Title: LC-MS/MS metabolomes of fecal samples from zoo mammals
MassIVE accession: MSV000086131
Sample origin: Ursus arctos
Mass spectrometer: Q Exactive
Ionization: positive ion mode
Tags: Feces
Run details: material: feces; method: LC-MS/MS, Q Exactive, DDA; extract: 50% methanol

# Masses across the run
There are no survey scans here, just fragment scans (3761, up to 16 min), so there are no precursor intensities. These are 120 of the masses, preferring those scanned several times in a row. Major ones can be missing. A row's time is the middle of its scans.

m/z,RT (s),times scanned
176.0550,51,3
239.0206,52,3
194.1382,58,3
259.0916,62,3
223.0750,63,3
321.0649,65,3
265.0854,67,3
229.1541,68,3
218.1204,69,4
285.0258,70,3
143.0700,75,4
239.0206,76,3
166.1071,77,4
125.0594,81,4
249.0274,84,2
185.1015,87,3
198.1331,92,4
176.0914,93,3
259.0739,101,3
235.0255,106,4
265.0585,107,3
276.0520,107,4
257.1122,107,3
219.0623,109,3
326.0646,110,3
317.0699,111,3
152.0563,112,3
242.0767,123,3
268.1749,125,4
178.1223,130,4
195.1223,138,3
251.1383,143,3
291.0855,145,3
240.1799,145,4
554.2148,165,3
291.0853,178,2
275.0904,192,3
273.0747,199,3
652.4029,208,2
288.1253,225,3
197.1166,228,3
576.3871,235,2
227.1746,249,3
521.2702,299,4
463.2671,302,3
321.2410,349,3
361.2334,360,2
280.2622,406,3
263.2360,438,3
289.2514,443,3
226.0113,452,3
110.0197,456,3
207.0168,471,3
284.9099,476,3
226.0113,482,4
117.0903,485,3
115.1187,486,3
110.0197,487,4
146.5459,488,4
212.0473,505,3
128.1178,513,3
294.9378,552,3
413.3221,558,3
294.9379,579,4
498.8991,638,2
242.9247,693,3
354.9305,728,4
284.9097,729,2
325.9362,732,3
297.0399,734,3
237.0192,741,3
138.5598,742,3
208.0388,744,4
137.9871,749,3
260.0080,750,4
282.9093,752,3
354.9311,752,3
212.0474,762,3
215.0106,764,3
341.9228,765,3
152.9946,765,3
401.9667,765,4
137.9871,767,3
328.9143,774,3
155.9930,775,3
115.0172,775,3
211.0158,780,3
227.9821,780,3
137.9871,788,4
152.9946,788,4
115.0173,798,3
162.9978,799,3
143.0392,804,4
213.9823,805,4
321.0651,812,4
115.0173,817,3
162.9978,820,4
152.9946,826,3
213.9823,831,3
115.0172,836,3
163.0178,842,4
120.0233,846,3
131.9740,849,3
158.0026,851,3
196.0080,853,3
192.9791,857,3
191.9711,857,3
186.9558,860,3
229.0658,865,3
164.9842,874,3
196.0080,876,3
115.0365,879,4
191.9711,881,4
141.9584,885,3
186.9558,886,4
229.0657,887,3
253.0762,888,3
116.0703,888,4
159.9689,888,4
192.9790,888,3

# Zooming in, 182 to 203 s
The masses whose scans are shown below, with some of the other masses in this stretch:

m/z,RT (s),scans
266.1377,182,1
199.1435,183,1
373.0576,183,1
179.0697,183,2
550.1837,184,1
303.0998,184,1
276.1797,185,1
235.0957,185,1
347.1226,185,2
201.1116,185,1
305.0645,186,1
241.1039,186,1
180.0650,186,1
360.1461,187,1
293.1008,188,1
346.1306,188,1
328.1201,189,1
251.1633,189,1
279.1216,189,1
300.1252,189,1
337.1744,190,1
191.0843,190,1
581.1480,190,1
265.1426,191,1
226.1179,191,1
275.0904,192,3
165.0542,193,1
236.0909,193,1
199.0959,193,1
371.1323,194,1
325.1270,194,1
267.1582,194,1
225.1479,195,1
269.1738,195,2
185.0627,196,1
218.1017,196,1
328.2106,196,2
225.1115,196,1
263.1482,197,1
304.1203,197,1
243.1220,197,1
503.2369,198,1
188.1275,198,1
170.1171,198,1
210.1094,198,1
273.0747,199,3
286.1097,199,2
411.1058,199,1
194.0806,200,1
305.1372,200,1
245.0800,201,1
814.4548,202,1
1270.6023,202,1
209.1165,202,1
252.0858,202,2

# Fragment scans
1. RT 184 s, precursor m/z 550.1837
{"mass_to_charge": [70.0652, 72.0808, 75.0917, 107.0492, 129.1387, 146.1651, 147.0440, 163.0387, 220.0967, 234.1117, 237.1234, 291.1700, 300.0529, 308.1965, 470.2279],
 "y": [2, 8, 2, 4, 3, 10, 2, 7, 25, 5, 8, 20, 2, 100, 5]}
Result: Ion C25H32N3O9S+, likely [M+H]+ of C25H31N3O9S; structure open.
Assigned peaks:
72.0808 = C4H10N+
146.1651 = C7H20N3+
163.0387 = C9H7O3+
220.0967 = C12H14NO3+
234.1117 = C13H16NO3+
237.1234 = C12H17N2O3+
291.1700 = C16H23N2O3+
308.1965 = C16H26N3O3+
470.2279 = C25H32N3O6+
Candidates for C25H31N3O9S [M+H]+, with the chance of each:
7% O=C(C=Cc1ccc(O)c(O)c1)NCCCCNCCCNC(=O)C=Cc1ccc(O)c(OS(=O)(=O)O)c1 (in silico)
7% O=C(C=Cc1ccc(O)c(OS(=O)(=O)O)c1)NCCCCNCCCNC(=O)C=Cc1ccc(O)c(O)c1 (in silico)
5% O=C(C=Cc1ccc(O)c(O)c1)NCCCCNCCCNC(=O)C=Cc1ccc(OS(=O)(=O)O)c(O)c1 (in silico)
3% NCCCCN(CCCNC(=O)C=Cc1ccc(O)c(O)c1)C(=O)C=Cc1ccc(O)c(OS(=O)(=O)O)c1 (in silico)
78% other

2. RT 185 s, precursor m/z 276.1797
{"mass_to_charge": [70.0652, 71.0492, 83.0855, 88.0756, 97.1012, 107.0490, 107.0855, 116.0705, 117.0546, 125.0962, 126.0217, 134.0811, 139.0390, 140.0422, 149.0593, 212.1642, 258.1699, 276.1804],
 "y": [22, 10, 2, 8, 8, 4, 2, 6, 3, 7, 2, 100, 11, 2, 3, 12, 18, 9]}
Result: Ion C13H26NO5+, likely [M+H]+ of C13H25NO5; structure open.
Assigned peaks:
70.0652 = C4H8N+
71.0492 = C4H7O+
88.0756 = C4H10NO+
97.1012 = C7H13+
107.0490 = C7H7O+
116.0705 = C5H10NO2+
125.0962 = C8H13O+
134.0811 = C5H12NO3+
139.0390 = C7H7O3+
212.1642 = C12H22NO2+
258.1699 = C13H24NO4+
276.1804 = C13H26NO5+ (precursor)

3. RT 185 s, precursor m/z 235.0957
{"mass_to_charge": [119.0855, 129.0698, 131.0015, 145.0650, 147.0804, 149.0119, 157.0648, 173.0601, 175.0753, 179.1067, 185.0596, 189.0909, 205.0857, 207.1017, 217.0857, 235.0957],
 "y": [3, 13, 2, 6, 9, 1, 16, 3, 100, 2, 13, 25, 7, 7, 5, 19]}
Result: Ion formula C13H15O4+; adduct and structure open.
Assigned peaks:
129.0698 = C10H9+
145.0650 = C10H9O+
147.0804 = C10H11O+
157.0648 = C11H9O+
175.0753 = C11H11O2+
185.0596 = C12H9O2+
189.0909 = C12H13O2+
205.0857 = C12H13O3+
207.1017 = C12H15O3+
217.0857 = C13H13O3+
235.0957 = C13H15O4+ (precursor)

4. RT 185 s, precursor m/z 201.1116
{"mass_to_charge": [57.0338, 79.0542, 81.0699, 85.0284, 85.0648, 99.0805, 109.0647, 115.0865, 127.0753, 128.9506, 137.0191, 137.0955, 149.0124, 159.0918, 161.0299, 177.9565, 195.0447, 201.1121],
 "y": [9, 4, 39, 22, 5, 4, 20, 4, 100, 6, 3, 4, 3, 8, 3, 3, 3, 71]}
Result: Ion formula C10H17O4+; adduct and structure open.
Assigned peaks:
57.0338 = C3H5O+
79.0542 = C6H7+
81.0699 = C6H9+
85.0284 = C4H5O2+
85.0648 = C5H9O+
109.0647 = C7H9O+
127.0753 = C7H11O2+
137.0955 = C9H13O+
201.1121 = C10H17O4+ (precursor)

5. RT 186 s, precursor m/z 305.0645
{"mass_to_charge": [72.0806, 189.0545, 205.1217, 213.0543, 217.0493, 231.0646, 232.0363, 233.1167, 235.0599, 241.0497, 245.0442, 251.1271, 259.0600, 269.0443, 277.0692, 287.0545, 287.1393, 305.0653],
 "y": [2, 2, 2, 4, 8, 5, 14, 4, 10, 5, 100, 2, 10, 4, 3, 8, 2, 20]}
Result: Ion formula C15H13O7+; adduct and structure open.
Assigned peaks:
217.0493 = C12H9O4+
231.0646 = C13H11O4+
232.0363 = C12H8O5+•
235.0599 = C12H11O5+
241.0497 = C14H9O4+
245.0442 = C13H9O5+
259.0600 = C14H11O5+
287.0545 = C15H11O6+
305.0653 = C15H13O7+ (precursor)

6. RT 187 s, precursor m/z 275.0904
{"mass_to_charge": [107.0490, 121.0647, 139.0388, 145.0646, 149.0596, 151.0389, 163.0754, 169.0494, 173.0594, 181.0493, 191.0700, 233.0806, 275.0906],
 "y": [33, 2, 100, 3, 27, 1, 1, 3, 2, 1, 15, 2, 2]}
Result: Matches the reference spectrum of Afzelechin. Formula C15H14O5, ion [M+H]+, structure C1(c2ccc(O)cc2)Oc2cc(O)cc(O)c2CC1O. Belongs to Phenylpropanoids and polyketides > Flavonoids.
Assigned peaks:
107.0490 = C7H7O+ hydroxybenzyl
121.0647 = C8H9O+
139.0388 = C7H7O3+
145.0646 = C10H9O+
149.0596 = C9H9O2+
163.0754 = C10H11O2+
169.0494 = C8H9O4+
173.0594 = C11H9O2+
191.0700 = C11H11O3+
275.0906 = C15H15O5+ (precursor)

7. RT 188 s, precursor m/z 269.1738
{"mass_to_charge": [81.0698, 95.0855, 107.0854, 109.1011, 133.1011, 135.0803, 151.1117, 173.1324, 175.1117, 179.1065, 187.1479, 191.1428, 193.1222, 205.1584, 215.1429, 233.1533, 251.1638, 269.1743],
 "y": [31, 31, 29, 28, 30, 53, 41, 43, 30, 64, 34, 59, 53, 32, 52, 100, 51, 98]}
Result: Ion C15H25O4+, likely [M+H]+ of C15H24O4; structure open.
Assigned peaks:
81.0698 = C6H9+
95.0855 = C7H11+
107.0854 = C8H11+
109.1011 = C8H13+
133.1011 = C10H13+
135.0803 = C9H11O+
151.1117 = C10H15O+
173.1324 = C13H17+
175.1117 = C12H15O+
179.1065 = C11H15O2+
187.1479 = C14H19+
191.1428 = C13H19O+
193.1222 = C12H17O2+
205.1584 = C14H21O+
215.1429 = C15H19O+
233.1533 = C15H21O2+
251.1638 = C15H23O3+
269.1743 = C15H25O4+ (precursor)
Candidates for C15H24O4 [M+H]+, with the chance of each:
10% Deoxydihydro-artemisinin, CC1CCC2C(C)C(O)OC3OC4(C)CCC1C32O4
3% CC1CCC2C(C)COC3OC4(C)CCC1C32OO4
87% other

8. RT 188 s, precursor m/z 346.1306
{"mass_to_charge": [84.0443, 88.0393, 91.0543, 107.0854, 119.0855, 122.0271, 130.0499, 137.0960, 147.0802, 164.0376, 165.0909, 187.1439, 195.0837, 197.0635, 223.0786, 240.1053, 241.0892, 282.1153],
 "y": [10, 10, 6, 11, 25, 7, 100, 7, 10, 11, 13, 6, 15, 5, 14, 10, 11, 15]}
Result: Ion C15H24NO6S+, likely [M+H]+ of C15H23NO6S; structure open. Class: Carboxylic acids and derivatives.
Assigned peaks:
84.0443 = C4H6NO+
88.0393 = C3H6NO2+
91.0543 = C7H7+
107.0854 = C8H11+
119.0855 = C9H11+
122.0271 = C3H8NO2S+
130.0499 = C5H8NO3+
137.0960 = C9H13O+
147.0802 = C10H11O+
164.0376 = C5H10NO3S+
165.0909 = C10H13O2+
195.0837 = C11H15OS+
197.0635 = C10H13O2S+
223.0786 = C12H15O2S+
240.1053 = C12H18NO2S+
241.0892 = C12H17O3S+
282.1153 = C14H20NO3S+

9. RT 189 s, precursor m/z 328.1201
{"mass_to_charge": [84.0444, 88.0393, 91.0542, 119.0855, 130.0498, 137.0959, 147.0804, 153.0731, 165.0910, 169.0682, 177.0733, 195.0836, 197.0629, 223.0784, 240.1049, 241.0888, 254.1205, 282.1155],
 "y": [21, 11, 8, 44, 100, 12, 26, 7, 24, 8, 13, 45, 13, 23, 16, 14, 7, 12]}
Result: Appears at about the same time as scan 8, and the two masses fit one molecule, C15H23NO6S, as [M+H]+ there and [M+H-H2O]+ here. The ion is then C15H22NO5S+.
Assigned peaks:
84.0444 = C4H6NO+
88.0393 = C3H6NO2+
91.0542 = C7H7+
119.0855 = C9H11+
130.0498 = C5H8NO3+
137.0959 = C9H13O+
147.0804 = C10H11O+
153.0731 = C9H13S+
165.0910 = C10H13O2+
169.0682 = C9H13OS+
177.0733 = C11H13S+
195.0836 = C11H15OS+
197.0629 = C10H13O2S+
223.0784 = C12H15O2S+
240.1049 = C12H18NO2S+
241.0888 = C12H17O3S+
254.1205 = C13H20NO2S+
282.1155 = C14H20NO3S+

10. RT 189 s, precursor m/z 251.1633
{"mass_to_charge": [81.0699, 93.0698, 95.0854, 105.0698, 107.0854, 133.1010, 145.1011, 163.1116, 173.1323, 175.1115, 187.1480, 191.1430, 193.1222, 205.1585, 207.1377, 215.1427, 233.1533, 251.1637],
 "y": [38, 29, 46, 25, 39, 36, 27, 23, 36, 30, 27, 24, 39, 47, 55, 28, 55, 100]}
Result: Ion formula C15H23O3+; adduct and structure open.
Assigned peaks:
81.0699 = C6H9+
93.0698 = C7H9+
95.0854 = C7H11+
105.0698 = C8H9+
107.0854 = C8H11+
133.1010 = C10H13+
145.1011 = C11H13+
163.1116 = C11H15O+
173.1323 = C13H17+
175.1115 = C12H15O+
187.1480 = C14H19+
191.1430 = C13H19O+
193.1222 = C12H17O2+
205.1585 = C14H21O+
207.1377 = C13H19O2+
215.1427 = C15H19O+
233.1533 = C15H21O2+
251.1637 = C15H23O3+ (precursor)

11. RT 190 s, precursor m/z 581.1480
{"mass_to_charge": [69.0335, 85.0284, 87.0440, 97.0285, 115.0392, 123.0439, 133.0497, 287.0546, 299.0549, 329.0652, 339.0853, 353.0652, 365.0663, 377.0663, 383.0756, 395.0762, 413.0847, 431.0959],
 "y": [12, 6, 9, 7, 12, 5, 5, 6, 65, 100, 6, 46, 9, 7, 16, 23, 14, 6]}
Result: Ion formula C26H29O15+; adduct and structure open. Class: Flavonoids.
Assigned peaks:
69.0335 = C4H5O+
85.0284 = C4H5O2+
87.0440 = C4H7O2+
97.0285 = C5H5O2+
115.0392 = C5H7O3+
123.0439 = C7H7O2+
133.0497 = C5H9O4+
287.0546 = C15H11O6+
299.0549 = C16H11O6+
329.0652 = C17H13O7+
339.0853 = C19H15O6+
353.0652 = C19H13O7+
383.0756 = C20H15O8+
431.0959 = C21H19O10+

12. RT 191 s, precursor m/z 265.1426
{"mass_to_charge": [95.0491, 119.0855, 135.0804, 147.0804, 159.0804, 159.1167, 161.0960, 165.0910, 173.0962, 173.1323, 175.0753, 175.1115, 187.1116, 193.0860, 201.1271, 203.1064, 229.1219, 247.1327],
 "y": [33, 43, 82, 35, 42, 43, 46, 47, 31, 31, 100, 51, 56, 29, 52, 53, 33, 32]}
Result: Ion formula C15H21O4+; adduct and structure open.
Assigned peaks:
95.0491 = C6H7O+
119.0855 = C9H11+
135.0804 = C9H11O+
147.0804 = C10H11O+
159.0804 = C11H11O+
159.1167 = C12H15+
161.0960 = C11H13O+
165.0910 = C10H13O2+
173.0962 = C12H13O+
173.1323 = C13H17+
175.0753 = C11H11O2+
175.1115 = C12H15O+
187.1116 = C13H15O+
193.0860 = C11H13O3+
201.1271 = C14H17O+
203.1064 = C13H15O2+
229.1219 = C15H17O2+
247.1327 = C15H19O3+

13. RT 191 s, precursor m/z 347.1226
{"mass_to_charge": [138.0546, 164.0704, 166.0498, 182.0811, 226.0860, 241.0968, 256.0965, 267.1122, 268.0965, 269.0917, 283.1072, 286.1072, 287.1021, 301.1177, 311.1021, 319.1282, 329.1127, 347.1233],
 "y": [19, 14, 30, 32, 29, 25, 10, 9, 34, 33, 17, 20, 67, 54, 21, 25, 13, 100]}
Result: Ion C17H19N2O6+, likely [M+H]+ of C17H18N2O6; structure open.
Assigned peaks:
138.0546 = C7H8NO2+
164.0704 = C9H10NO2+
166.0498 = C8H8NO3+
182.0811 = C9H12NO3+
226.0860 = C14H12NO2+
241.0968 = C14H13N2O2+
256.0965 = C15H14NO3+
267.1122 = C16H15N2O2+
268.0965 = C16H14NO3+
269.0917 = C15H13N2O3+
283.1072 = C16H15N2O3+
286.1072 = C16H16NO4+
287.1021 = C15H15N2O4+
301.1177 = C16H17N2O4+
311.1021 = C17H15N2O4+
319.1282 = C16H19N2O5+
329.1127 = C17H17N2O5+
347.1233 = C17H19N2O6+ (precursor)

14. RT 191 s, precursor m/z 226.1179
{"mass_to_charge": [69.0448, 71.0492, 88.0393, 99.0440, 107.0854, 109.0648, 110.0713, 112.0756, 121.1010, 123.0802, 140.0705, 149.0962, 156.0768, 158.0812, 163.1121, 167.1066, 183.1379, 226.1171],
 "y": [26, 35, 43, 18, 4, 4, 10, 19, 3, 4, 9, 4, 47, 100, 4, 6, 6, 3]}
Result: Ion C10H16N3O3+, likely [M+H]+ of C10H15N3O3; structure open. Class: Carboxylic acids and derivatives.
Assigned peaks:
69.0448 = C3H5N2+
71.0492 = C4H7O+
88.0393 = C3H6NO2+
99.0440 = C5H7O2+
107.0854 = C8H11+
109.0648 = C7H9O+
110.0713 = C5H8N3+
112.0756 = C6H10NO+
140.0705 = C7H10NO2+
156.0768 = C6H10N3O2+
158.0812 = C7H12NO3+
226.1171 = C10H16N3O3+ (precursor)

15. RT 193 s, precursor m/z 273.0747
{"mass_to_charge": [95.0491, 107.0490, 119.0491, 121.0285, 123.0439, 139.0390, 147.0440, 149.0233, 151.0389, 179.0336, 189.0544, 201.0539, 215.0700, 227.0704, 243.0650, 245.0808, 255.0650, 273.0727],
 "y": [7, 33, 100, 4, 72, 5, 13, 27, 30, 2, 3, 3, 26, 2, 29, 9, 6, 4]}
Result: Ion C15H13O5+, likely [M+H]+ of C15H12O5; structure open.
Assigned peaks:
95.0491 = C6H7O+
107.0490 = C7H7O+
119.0491 = C8H7O+
121.0285 = C7H5O2+
123.0439 = C7H7O2+
139.0390 = C7H7O3+
147.0440 = C9H7O2+
149.0233 = C8H5O3+
151.0389 = C8H7O3+
215.0700 = C13H11O3+
243.0650 = C14H11O4+
245.0808 = C14H13O4+
255.0650 = C15H11O4+
273.0727 = C15H13O5+ (precursor)
Candidates for C15H12O5 [M+H]+, with the chance of each:
33% BIDD:ER0071, O=C1c2c(O)cc(O)cc2OCC1c1ccc(O)cc1
67% other

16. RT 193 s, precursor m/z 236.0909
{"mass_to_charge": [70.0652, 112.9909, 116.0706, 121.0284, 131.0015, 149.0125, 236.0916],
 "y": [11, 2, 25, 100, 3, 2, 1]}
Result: Ion C12H14NO4+, likely [M+H]+ of C12H13NO4; structure open.
Assigned peaks:
70.0652 = C4H8N+
116.0706 = C5H10NO2+
121.0284 = C7H5O2+
236.0916 = C12H14NO4+ (precursor)

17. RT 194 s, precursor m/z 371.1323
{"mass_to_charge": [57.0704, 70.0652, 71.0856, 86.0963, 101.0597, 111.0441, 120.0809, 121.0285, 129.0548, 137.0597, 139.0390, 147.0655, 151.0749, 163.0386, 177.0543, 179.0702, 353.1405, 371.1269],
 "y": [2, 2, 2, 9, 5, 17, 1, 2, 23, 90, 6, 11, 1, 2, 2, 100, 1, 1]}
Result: Ion C17H23O9+, likely [M+H]+ of C17H22O9; structure open.
Assigned peaks:
101.0597 = C5H9O2+
111.0441 = C6H7O2+
129.0548 = C6H9O3+
137.0597 = C8H9O2+
139.0390 = C7H7O3+
147.0655 = C6H11O4+
179.0702 = C10H11O3+

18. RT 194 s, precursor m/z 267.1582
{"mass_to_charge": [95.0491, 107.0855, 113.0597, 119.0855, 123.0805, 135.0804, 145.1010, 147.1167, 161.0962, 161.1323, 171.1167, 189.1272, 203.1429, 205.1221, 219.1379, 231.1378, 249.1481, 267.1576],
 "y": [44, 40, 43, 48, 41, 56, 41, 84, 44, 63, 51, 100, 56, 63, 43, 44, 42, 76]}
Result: Ion C15H23O4+, likely [M+H]+ of C15H22O4; structure open.
Assigned peaks:
95.0491 = C6H7O+
107.0855 = C8H11+
113.0597 = C6H9O2+
119.0855 = C9H11+
123.0805 = C8H11O+
135.0804 = C9H11O+
145.1010 = C11H13+
147.1167 = C11H15+
161.0962 = C11H13O+
161.1323 = C12H17+
171.1167 = C13H15+
189.1272 = C13H17O+
203.1429 = C14H19O+
205.1221 = C13H17O2+
219.1379 = C14H19O2+
231.1378 = C15H19O2+
249.1481 = C15H21O3+
267.1576 = C15H23O4+ (precursor)

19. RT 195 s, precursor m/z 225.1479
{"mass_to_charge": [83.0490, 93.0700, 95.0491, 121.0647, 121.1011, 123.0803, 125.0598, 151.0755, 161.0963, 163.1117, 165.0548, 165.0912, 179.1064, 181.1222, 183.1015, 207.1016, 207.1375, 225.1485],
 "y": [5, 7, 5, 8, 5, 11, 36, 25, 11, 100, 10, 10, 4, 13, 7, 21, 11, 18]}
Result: Ion formula C13H21O3+; adduct and structure open.
Assigned peaks:
83.0490 = C5H7O+
93.0700 = C7H9+
95.0491 = C6H7O+
121.0647 = C8H9O+
121.1011 = C9H13+
123.0803 = C8H11O+
125.0598 = C7H9O2+
151.0755 = C9H11O2+
161.0963 = C11H13O+
163.1117 = C11H15O+
165.0912 = C10H13O2+
179.1064 = C11H15O2+
181.1222 = C11H17O2+
183.1015 = C10H15O3+
207.1375 = C13H19O2+
225.1485 = C13H21O3+ (precursor)

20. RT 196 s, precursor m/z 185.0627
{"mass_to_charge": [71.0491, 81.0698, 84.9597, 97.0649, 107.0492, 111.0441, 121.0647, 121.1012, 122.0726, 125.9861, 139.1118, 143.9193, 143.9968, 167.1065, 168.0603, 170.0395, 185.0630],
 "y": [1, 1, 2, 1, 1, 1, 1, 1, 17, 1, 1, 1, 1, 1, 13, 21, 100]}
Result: Ion C9H13O2S+, likely [M+H]+ of C9H12O2S; structure open.
Assigned peaks:
111.0441 = C6H7O2+
121.1012 = C9H13+
122.0726 = C8H10O+•
168.0603 = C9H12OS+•
170.0395 = C8H10O2S+•
185.0630 = C9H13O2S+ (precursor)

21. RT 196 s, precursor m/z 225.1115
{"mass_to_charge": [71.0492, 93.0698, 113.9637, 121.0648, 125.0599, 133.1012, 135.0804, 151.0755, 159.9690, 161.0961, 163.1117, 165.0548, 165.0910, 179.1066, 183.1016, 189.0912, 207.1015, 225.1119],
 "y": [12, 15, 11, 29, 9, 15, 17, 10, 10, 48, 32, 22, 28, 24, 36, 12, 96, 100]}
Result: Ion formula C12H17O4+; adduct and structure open.
Assigned peaks:
71.0492 = C4H7O+
93.0698 = C7H9+
121.0648 = C8H9O+
125.0599 = C7H9O2+
133.1012 = C10H13+
135.0804 = C9H11O+
151.0755 = C9H11O2+
161.0961 = C11H13O+
163.1117 = C11H15O+
165.0548 = C9H9O3+
165.0910 = C10H13O2+
179.1066 = C11H15O2+
183.1016 = C10H15O3+
189.0912 = C12H13O2+
207.1015 = C12H15O3+
225.1119 = C12H17O4+ (precursor)

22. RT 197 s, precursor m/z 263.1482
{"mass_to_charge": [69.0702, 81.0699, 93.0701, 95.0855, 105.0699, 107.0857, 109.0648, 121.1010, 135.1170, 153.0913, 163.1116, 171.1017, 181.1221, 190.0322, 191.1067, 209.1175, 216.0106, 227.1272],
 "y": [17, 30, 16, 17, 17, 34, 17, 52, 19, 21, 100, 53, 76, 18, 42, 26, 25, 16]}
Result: Ion C12H23O6+, likely [M+H]+ of C12H22O6; structure open.
Assigned peaks:
69.0702 = C5H9+
81.0699 = C6H9+
93.0701 = C7H9+
95.0855 = C7H11+
105.0699 = C8H9+
107.0857 = C8H11+
109.0648 = C7H9O+
121.1010 = C9H13+
135.1170 = C10H15+
153.0913 = C9H13O2+
163.1116 = C11H15O+
171.1017 = C9H15O3+
181.1221 = C11H17O2+
191.1067 = C12H15O2+
209.1175 = C12H17O3+
227.1272 = C12H19O4+

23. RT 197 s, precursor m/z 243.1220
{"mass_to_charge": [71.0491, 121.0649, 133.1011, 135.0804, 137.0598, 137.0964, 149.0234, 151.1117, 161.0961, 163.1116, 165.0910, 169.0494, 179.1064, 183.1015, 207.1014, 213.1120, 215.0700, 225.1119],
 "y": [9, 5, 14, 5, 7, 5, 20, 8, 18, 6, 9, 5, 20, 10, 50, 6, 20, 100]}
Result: Ion C12H19O5+, likely [M+H]+ of C12H18O5; structure open.
Assigned peaks:
71.0491 = C4H7O+
121.0649 = C8H9O+
133.1011 = C10H13+
135.0804 = C9H11O+
137.0598 = C8H9O2+
137.0964 = C9H13O+
151.1117 = C10H15O+
161.0961 = C11H13O+
163.1116 = C11H15O+
165.0910 = C10H13O2+
169.0494 = C8H9O4+
179.1064 = C11H15O2+
183.1015 = C10H15O3+
207.1014 = C12H15O3+
213.1120 = C11H17O4+
225.1119 = C12H17O4+
Candidates for C12H18O5 [M+H]+, with the chance of each:
9% CCCCC1(O)OC(=O)C2=C1CCC(O)C2O
5% CC1(C)C(=O)OC2CC3(CCC(CO)O3)OC21
86% other

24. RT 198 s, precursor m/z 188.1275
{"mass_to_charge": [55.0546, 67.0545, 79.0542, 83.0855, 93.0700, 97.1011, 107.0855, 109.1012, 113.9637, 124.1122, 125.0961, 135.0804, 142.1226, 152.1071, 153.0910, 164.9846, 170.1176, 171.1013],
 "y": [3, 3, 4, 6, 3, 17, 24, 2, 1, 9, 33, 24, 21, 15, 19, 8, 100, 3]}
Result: Tentatively 9-amino-9-oxononanoic acid, NC(=O)CCCCCCCC(=O)O (C9H17NO3, [M+H]+). Class: Fatty Acyls.
Assigned peaks:
83.0855 = C6H11+
97.1011 = C7H13+
107.0855 = C8H11+
124.1122 = C8H14N+
125.0961 = C8H13O+
135.0804 = C9H11O+
142.1226 = C8H16NO+
152.1071 = C9H14NO+
153.0910 = C9H13O2+
170.1176 = C9H16NO2+
Candidates for C9H17NO3 [M+H]+, with the chance of each:
53% 9-amino-9-oxononanoic acid, NC(=O)CCCCCCCC(=O)O
7% 8-amino-7-oxononanoic acid, CC(N)C(=O)CCCCCC(=O)O
5% 8-amino-2-methyl-8-oxooctanoic acid, CC(CCCCCC(N)=O)C(=O)O
35% other

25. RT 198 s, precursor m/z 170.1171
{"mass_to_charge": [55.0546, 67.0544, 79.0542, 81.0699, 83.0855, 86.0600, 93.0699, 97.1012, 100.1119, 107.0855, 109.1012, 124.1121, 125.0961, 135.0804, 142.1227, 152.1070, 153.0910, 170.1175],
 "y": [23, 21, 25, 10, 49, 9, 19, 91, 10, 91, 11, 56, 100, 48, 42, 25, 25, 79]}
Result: Elutes with scan 24, and together they fit one molecule, C9H17NO3, as [M+H]+ there and [M+H-H2O]+ here. That would make the ion C9H16NO2+.
Assigned peaks:
55.0546 = C4H7+
67.0544 = C5H7+
79.0542 = C6H7+
81.0699 = C6H9+
83.0855 = C6H11+
86.0600 = C4H8NO+
93.0699 = C7H9+
97.1012 = C7H13+
100.1119 = C6H14N+
107.0855 = C8H11+
109.1012 = C8H13+
124.1121 = C8H14N+
125.0961 = C8H13O+
135.0804 = C9H11O+
142.1227 = C8H16NO+
152.1070 = C9H14NO+
153.0910 = C9H13O2+
170.1175 = C9H16NO2+ (precursor)

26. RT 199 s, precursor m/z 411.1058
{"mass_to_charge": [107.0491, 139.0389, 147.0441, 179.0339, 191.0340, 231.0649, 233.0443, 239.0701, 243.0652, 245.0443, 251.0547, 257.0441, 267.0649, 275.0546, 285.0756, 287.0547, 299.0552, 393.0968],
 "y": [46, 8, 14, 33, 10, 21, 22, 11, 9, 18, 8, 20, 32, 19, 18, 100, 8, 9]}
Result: Ion formula C22H19O8+; adduct and structure open.
Assigned peaks:
107.0491 = C7H7O+
139.0389 = C7H7O3+
147.0441 = C9H7O2+
179.0339 = C9H7O4+
191.0340 = C10H7O4+
231.0649 = C13H11O4+
233.0443 = C12H9O5+
239.0701 = C15H11O3+
243.0652 = C14H11O4+
245.0443 = C13H9O5+
251.0547 = C12H11O6+
257.0441 = C14H9O5+
267.0649 = C16H11O4+
275.0546 = C14H11O6+
285.0756 = C16H13O5+
287.0547 = C15H11O6+
299.0552 = C16H11O6+
393.0968 = C22H17O7+

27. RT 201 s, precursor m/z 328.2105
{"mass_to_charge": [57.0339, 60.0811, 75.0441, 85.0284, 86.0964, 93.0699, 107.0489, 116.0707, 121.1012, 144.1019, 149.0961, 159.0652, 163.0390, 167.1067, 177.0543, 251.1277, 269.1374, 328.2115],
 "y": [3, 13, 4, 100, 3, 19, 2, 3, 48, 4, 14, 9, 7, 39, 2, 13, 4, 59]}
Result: acylcarnitine; CAR 10:2;O; C17H29NO5; [M+H]+.
Assigned peaks:
60.0811 = C3H10N+
75.0441 = C3H7O2+
85.0284 = C4H5O2+
93.0699 = C7H9+
121.1012 = C9H13+
149.0961 = C10H13O+
159.0652 = C7H11O4+
163.0390 = C9H7O3+
167.1067 = C10H15O2+
251.1277 = C14H19O4+
328.2115 = C17H30NO5+ (precursor)

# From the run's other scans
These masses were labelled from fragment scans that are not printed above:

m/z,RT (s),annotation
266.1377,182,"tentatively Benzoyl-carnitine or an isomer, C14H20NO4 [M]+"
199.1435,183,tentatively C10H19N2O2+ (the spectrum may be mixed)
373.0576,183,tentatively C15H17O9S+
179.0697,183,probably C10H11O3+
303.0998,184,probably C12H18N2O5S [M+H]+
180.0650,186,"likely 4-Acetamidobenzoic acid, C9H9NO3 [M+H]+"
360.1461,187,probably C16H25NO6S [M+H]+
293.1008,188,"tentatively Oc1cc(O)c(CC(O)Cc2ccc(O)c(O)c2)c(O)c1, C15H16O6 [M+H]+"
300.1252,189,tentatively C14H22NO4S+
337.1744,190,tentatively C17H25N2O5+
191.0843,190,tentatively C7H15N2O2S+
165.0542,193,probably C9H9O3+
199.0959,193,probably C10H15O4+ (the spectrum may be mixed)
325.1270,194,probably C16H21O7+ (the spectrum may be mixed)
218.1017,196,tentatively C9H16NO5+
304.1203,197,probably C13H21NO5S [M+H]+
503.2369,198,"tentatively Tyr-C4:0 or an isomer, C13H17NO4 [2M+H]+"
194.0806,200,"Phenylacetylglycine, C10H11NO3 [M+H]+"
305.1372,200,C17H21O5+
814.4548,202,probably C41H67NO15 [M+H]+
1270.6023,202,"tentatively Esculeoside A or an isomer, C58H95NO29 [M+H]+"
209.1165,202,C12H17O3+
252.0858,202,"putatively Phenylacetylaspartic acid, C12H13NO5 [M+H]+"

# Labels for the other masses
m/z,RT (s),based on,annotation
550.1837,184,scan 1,probably C25H31N3O9S [M+H]+
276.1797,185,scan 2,probably C13H25NO5 [M+H]+
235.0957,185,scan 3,C13H15O4+
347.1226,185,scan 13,probably C17H18N2O6 [M+H]+
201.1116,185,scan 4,C10H17O4+
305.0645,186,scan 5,C15H13O7+
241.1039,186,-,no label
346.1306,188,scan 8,probably C15H23NO6S [M+H]+
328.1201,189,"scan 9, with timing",probably [M+H-H2O]+ of the molecule that gives 346.1306 (C15H23NO6S)
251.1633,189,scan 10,C15H23O3+
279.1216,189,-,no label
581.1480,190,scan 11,C26H29O15+
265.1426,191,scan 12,C15H21O4+
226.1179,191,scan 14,probably C10H15N3O3 [M+H]+
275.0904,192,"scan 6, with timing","putatively Afzelechin, C15H14O5 [M+H]+, though it may just be [M+H-H2O]+ of the molecule that gives 293.1008 (tentatively Oc1cc(O)c(CC(O)Cc2ccc(O)c(O)c2)c(O)c1)"
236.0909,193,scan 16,probably C12H13NO4 [M+H]+
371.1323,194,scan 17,probably C17H22O9 [M+H]+
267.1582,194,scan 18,probably C15H22O4 [M+H]+
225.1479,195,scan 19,C13H21O3+
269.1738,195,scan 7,probably C15H24O4 [M+H]+
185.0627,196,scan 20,probably C9H12O2S [M+H]+
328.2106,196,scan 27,"CAR 10:2;O, C17H29NO5 [M+H]+"
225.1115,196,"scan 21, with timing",probably [M+H-H2O]+ of the molecule that gives 243.1220 (C12H18O5)
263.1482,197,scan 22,probably C12H22O6 [M+H]+
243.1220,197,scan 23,probably C12H18O5 [M+H]+
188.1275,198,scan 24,"tentatively 9-amino-9-oxononanoic acid, C9H17NO3 [M+H]+"
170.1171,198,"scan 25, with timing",probably [M+H-H2O]+ of the molecule that gives 188.1275 (tentatively 9-amino-9-oxononanoic acid)
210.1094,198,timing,probably [M+Na]+ of the molecule that gives 188.1275 (tentatively 9-amino-9-oxononanoic acid)
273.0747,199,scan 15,probably C15H12O5 [M+H]+
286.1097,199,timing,probably [M+H-H2O]+ of the molecule that gives 304.1203 (C13H21NO5S)
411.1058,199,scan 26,C22H19O8+
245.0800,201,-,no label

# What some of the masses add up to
- At 188 s, 2 masses probably come from one molecule, C15H23NO6S: 346.1306 [M+H]+ and 328.1201 [M+H-H2O]+.
- At 197 s, 2 masses probably come from one molecule, C13H21NO5S: 304.1203 [M+H]+ and 286.1097 [M+H-H2O]+.
- At 197 s, 2 masses probably come from one molecule, C12H18O5: 243.1220 [M+H]+ and 225.1115 [M+H-H2O]+.
- At 198 s, 3 masses probably come from one molecule, tentatively 9-amino-9-oxononanoic acid (C9H17NO3): 188.1275 [M+H]+, 210.1094 [M+Na]+ and 170.1171 [M+H-H2O]+.